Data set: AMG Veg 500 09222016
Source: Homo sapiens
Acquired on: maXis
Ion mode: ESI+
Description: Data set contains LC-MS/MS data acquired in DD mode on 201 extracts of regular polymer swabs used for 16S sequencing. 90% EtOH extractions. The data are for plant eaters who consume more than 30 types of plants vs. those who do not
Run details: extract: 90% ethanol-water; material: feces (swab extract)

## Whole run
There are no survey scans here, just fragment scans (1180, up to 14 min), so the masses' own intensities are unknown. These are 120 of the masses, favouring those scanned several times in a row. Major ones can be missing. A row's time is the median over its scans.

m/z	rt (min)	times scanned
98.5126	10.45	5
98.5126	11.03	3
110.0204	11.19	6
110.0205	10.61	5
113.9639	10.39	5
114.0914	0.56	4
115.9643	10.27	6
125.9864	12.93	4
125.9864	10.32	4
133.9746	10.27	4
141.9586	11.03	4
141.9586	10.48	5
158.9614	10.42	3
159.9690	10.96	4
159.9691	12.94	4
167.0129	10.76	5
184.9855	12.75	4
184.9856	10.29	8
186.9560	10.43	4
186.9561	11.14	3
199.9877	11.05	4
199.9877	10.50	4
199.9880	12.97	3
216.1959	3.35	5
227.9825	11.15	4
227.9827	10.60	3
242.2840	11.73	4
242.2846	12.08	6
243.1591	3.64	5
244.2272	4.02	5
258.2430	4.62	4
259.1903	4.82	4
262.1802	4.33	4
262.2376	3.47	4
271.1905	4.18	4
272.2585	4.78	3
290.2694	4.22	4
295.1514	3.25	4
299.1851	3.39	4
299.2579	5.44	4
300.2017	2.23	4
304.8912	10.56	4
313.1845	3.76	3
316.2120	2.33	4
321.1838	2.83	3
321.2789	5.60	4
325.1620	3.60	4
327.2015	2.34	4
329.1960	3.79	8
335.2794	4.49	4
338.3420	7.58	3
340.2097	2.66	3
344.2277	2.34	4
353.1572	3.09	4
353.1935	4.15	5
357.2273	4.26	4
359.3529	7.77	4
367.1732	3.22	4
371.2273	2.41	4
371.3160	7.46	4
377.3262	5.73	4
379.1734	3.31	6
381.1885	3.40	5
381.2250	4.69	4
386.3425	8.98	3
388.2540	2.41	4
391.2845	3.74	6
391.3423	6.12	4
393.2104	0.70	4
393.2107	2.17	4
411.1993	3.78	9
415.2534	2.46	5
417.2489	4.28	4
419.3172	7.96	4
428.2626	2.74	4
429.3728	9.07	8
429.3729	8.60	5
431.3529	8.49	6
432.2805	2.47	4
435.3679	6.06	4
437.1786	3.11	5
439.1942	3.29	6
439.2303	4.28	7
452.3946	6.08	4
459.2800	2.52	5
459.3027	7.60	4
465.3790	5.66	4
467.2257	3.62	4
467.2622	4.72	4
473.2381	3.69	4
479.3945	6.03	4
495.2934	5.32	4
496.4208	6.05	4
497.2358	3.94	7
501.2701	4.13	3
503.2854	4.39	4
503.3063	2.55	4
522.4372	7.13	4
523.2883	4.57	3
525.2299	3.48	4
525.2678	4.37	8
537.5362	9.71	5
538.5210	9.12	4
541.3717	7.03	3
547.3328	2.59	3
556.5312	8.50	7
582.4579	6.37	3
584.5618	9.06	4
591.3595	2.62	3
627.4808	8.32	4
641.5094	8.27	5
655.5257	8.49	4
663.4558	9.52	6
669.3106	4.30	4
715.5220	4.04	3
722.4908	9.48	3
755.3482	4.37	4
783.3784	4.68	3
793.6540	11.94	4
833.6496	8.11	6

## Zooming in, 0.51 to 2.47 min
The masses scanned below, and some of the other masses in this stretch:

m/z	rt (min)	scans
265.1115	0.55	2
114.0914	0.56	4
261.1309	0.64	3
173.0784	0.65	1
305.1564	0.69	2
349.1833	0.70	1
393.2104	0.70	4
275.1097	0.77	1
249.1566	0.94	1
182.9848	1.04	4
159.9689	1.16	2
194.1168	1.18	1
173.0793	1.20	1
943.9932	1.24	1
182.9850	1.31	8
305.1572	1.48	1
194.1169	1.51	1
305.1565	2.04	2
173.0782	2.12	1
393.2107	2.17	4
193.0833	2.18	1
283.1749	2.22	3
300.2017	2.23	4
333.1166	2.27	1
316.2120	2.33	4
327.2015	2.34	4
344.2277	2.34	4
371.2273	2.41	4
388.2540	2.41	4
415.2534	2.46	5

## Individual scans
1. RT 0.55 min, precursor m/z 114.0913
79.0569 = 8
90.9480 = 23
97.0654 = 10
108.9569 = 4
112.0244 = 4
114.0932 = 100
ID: Losses from the precursor: NH3 to 97.0654. By mass alone: 97.0654 C6H9O+.

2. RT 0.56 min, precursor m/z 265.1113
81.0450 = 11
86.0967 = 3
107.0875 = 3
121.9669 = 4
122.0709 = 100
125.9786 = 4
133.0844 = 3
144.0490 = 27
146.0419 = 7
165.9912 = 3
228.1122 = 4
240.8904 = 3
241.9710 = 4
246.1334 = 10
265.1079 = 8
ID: Composition C12H17N4OS+; not identified further. This scan alone may not settle the call. (p = 0.98).
Peaks: 81.0450: C4H5N2+ loss of C8H12N2OS; 122.0709: C6H8N3+ loss of C6H9NOS

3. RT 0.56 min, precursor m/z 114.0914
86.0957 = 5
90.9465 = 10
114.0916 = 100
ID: Composition C6H12NO+; not identified further. This scan alone may not settle the call.

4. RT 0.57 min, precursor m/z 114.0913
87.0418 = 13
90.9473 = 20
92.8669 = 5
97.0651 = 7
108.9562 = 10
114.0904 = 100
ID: Composition C6H12NO+; not identified further.

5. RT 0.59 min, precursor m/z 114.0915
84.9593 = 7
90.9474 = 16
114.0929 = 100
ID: Composition C6H12NO+; not identified further. This scan alone may not settle the call.

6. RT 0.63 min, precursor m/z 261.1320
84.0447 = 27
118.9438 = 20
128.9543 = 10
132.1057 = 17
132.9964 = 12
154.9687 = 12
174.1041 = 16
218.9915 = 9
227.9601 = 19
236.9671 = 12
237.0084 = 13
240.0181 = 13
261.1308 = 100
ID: Best ion formula, uncertain: C10H22NaO6+. Another ion of the same compound would help confirm this. Some main peaks are unassigned, so the spectrum may be mixed.

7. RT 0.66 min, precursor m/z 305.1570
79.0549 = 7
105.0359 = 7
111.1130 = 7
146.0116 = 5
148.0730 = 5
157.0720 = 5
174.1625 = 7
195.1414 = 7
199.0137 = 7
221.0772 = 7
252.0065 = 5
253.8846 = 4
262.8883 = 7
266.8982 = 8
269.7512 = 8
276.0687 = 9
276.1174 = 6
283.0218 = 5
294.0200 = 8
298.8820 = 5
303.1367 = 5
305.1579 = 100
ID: Best ion formula, uncertain: C12H26NaO7+. Another ion of the same compound would help confirm this.

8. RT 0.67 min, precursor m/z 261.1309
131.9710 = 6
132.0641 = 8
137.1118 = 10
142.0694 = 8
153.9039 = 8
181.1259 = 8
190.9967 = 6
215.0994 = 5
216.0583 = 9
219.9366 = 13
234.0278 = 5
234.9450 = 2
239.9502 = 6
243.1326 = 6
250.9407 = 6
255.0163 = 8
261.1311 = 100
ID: Composition C10H22NaO6+; not identified further. Another ion of the same compound would help confirm this.

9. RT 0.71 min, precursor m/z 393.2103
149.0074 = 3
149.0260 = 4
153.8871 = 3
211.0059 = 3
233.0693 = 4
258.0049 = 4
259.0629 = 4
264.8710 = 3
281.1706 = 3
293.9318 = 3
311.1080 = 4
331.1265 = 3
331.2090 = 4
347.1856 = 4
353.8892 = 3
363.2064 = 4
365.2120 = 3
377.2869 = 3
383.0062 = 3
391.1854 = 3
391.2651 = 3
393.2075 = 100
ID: Best ion formula, uncertain: C16H34NaO9+. Another ion of the same compound would help confirm this.

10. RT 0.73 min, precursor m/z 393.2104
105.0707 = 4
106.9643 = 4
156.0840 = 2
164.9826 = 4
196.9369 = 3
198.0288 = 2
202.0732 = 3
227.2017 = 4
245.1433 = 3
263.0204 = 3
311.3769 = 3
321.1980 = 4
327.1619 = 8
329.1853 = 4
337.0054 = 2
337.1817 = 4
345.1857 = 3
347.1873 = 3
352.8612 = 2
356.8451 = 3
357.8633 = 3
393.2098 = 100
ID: Best ion formula, uncertain: C16H34NaO9+. Another ion of the same compound would help confirm this.

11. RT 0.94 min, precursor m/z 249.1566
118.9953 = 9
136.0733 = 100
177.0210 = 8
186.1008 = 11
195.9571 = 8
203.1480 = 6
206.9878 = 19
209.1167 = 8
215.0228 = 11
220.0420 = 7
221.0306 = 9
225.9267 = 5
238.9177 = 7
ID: Best ion formula, uncertain: C12H22N2NaO2+. Another ion of the same compound would help confirm this. (p = 0.70).
Peaks: 136.0733: C6H11NNaO+ loss of C6H11NO

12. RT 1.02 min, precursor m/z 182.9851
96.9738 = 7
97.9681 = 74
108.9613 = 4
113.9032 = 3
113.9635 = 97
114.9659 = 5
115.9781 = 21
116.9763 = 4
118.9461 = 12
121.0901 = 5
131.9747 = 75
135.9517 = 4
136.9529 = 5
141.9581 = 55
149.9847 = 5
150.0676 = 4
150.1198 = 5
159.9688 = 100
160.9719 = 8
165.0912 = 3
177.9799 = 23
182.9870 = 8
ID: Reads as inorganic or metal-containing ion. (p = 0.80)

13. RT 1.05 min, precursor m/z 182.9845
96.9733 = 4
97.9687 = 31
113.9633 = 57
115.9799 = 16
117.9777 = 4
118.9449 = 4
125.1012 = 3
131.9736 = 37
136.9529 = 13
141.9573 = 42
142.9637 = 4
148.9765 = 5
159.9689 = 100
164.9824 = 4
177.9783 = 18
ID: Reads as inorganic or metal-containing ion. (p = 0.80)

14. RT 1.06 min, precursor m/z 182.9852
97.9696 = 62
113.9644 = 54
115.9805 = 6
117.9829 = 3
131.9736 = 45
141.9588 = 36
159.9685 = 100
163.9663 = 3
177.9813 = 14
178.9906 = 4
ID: Reads as inorganic or metal-containing ion. (p = 0.80)

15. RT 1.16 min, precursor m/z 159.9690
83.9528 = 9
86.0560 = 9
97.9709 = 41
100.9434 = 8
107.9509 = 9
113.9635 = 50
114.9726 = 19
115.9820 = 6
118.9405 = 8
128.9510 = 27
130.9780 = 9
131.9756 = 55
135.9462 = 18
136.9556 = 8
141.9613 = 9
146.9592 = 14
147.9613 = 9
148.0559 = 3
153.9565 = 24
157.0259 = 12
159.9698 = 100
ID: Reads as inorganic or metal-containing ion. (p = 0.80)

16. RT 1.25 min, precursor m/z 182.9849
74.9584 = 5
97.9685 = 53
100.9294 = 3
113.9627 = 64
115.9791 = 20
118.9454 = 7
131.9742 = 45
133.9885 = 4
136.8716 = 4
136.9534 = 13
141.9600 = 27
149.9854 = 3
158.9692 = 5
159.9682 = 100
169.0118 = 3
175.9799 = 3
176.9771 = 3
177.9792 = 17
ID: Reads as inorganic or metal-containing ion. (p = 0.80)

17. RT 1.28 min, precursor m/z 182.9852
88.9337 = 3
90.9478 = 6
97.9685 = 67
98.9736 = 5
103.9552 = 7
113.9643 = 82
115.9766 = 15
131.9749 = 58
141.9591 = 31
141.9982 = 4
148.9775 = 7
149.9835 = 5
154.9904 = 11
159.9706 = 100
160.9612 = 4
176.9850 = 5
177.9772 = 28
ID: Reads as inorganic or metal-containing ion. (p = 0.80)

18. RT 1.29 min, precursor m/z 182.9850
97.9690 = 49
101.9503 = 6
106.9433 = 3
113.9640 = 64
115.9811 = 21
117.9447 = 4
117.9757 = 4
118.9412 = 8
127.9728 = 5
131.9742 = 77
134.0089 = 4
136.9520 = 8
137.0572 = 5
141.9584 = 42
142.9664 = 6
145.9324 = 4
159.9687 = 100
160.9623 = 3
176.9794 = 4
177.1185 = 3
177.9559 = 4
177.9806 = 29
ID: Reads as inorganic or metal-containing ion. (p = 0.80)

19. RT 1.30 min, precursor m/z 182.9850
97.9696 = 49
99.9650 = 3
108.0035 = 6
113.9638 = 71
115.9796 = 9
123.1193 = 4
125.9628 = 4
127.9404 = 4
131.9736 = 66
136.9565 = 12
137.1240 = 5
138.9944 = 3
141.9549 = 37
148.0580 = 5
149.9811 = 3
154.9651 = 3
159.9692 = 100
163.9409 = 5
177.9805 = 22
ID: Reads as inorganic or metal-containing ion. (p = 0.80)

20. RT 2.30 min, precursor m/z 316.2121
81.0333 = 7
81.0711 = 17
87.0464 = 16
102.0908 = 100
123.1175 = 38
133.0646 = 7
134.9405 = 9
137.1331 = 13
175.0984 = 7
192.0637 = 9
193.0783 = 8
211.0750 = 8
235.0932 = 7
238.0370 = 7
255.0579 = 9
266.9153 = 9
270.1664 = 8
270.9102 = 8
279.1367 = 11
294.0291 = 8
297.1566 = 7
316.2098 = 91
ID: Candidate ion formulas, none certain: C16H30NO5+, score 0.17. By mass alone: 137.1331 C10H17+, 123.1175 C9H15+.

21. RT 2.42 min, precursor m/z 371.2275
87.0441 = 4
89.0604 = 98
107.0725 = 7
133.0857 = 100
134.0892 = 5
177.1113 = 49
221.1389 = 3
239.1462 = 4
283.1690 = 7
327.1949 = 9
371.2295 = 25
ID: Best structure, with high confidence: Octaethylene glycol, OCCOCCOCCOCCOCCOCCOCCOCCO (C16H34O9, [M+H]+). (p = 0.91). Likely class: Organooxygen compounds.
Peaks: 89.0604: C4H9O2+ from *CCOCCO; 133.0857: C6H13O3+ from *CCOCCOCCO; 177.1113: C8H17O4+ from *CCOCCOCCOCCO; 371.2295: C16H35O9+ (precursor)
Chance of each structure for C16H34O9 [M+H]+: Octaethylene glycol, OCCOCCOCCOCCOCCOCCOCCOCCO, p=0.91; none of these, p=0.09

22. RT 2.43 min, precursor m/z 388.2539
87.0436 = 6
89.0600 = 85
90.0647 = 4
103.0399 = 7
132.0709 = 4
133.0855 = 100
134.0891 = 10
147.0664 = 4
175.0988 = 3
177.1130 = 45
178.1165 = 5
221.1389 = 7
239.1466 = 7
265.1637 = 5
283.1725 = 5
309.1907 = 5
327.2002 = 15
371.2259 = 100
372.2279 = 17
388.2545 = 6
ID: Appears at about the same time as scan 21, and the two masses fit one molecule, C16H34O9, as [M+H]+ there and [M+NH4]+ here. [M+NH4]+ of C16H34O9, probably Octaethylene glycol, OCCOCCOCCOCCOCCOCCOCCOCCO. (p = 0.89). Likely class: Organooxygen compounds.
Peaks: 87.0436: C4H7O2+; 89.0600: C4H9O2+ from *CCOCCO; 103.0399: C4H7O3+; 133.0855: C6H13O3+ from *CCOCCOCCO; 177.1130: C8H17O4+ from *CCOCCOCCOCCO; 309.1907: C14H29O7+ from *CCOCCOCCOCCOCCOCCOCCO; 327.2002: C14H31O8+ from *OCCOCCOCCOCCOCCOCCOCCO; 371.2259: C16H35O9+ loss of NH3; 388.2545: C16H38NO9+ (precursor)
Chance of each structure for C16H34O9 [M+NH4]+: Octaethylene glycol, OCCOCCOCCOCCOCCOCCOCCOCCO, p=0.89; none of these, p=0.11

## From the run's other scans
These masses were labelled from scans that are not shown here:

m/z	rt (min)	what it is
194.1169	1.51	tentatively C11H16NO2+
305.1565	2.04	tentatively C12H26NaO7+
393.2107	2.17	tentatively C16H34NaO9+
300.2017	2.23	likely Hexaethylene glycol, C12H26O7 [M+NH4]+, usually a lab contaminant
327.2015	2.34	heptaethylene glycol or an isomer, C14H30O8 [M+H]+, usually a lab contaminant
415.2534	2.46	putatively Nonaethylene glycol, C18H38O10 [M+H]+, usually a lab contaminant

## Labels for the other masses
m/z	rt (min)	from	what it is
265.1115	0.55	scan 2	probably C12H17N4OS+
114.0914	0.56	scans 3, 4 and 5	probably C6H12NO+
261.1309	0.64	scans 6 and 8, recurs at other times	tentatively C10H22NaO6+ (the spectrum may be mixed) (perhaps background, or a peak's tail)
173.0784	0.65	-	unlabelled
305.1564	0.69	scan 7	tentatively C12H26NaO7+
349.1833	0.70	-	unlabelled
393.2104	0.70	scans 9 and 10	tentatively C16H34NaO9+
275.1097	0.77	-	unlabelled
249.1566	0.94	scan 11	tentatively C12H22N2NaO2+
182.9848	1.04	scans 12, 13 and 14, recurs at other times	probably an inorganic or metal-containing ion (perhaps background, or a peak's tail)
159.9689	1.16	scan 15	probably an inorganic or metal-containing ion
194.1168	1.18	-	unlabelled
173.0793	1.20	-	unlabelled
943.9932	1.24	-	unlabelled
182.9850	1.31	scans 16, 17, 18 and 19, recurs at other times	probably an inorganic or metal-containing ion (perhaps background, or a peak's tail)
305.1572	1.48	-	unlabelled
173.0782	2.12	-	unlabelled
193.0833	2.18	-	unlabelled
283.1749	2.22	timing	probably [M+H]+ of the molecule that gives 300.2017 (likely Hexaethylene glycol), usually a lab contaminant
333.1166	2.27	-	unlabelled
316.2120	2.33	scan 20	unlabelled
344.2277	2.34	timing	probably [M+NH4]+ of the molecule that gives 327.2015 (heptaethylene glycol or an isomer), usually a lab contaminant
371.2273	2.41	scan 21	Octaethylene glycol, C16H34O9 [M+H]+, usually a lab contaminant
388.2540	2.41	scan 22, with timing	probably [M+NH4]+ of the molecule that gives 371.2273 (Octaethylene glycol), usually a lab contaminant

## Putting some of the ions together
- At 2.23 min, 2 masses probably come from one molecule, likely Hexaethylene glycol (C12H26O7), usually a lab contaminant: 300.2017 [M+NH4]+ and 283.1749 [M+H]+.
- At 2.34 min, 2 masses probably come from one molecule, heptaethylene glycol or an isomer (C14H30O8), usually a lab contaminant: 327.2015 [M+H]+ and 344.2277 [M+NH4]+.
- At 2.41 min, 2 masses probably come from one molecule, Octaethylene glycol (C16H34O9), usually a lab contaminant: 371.2273 [M+H]+ and 388.2540 [M+NH4]+.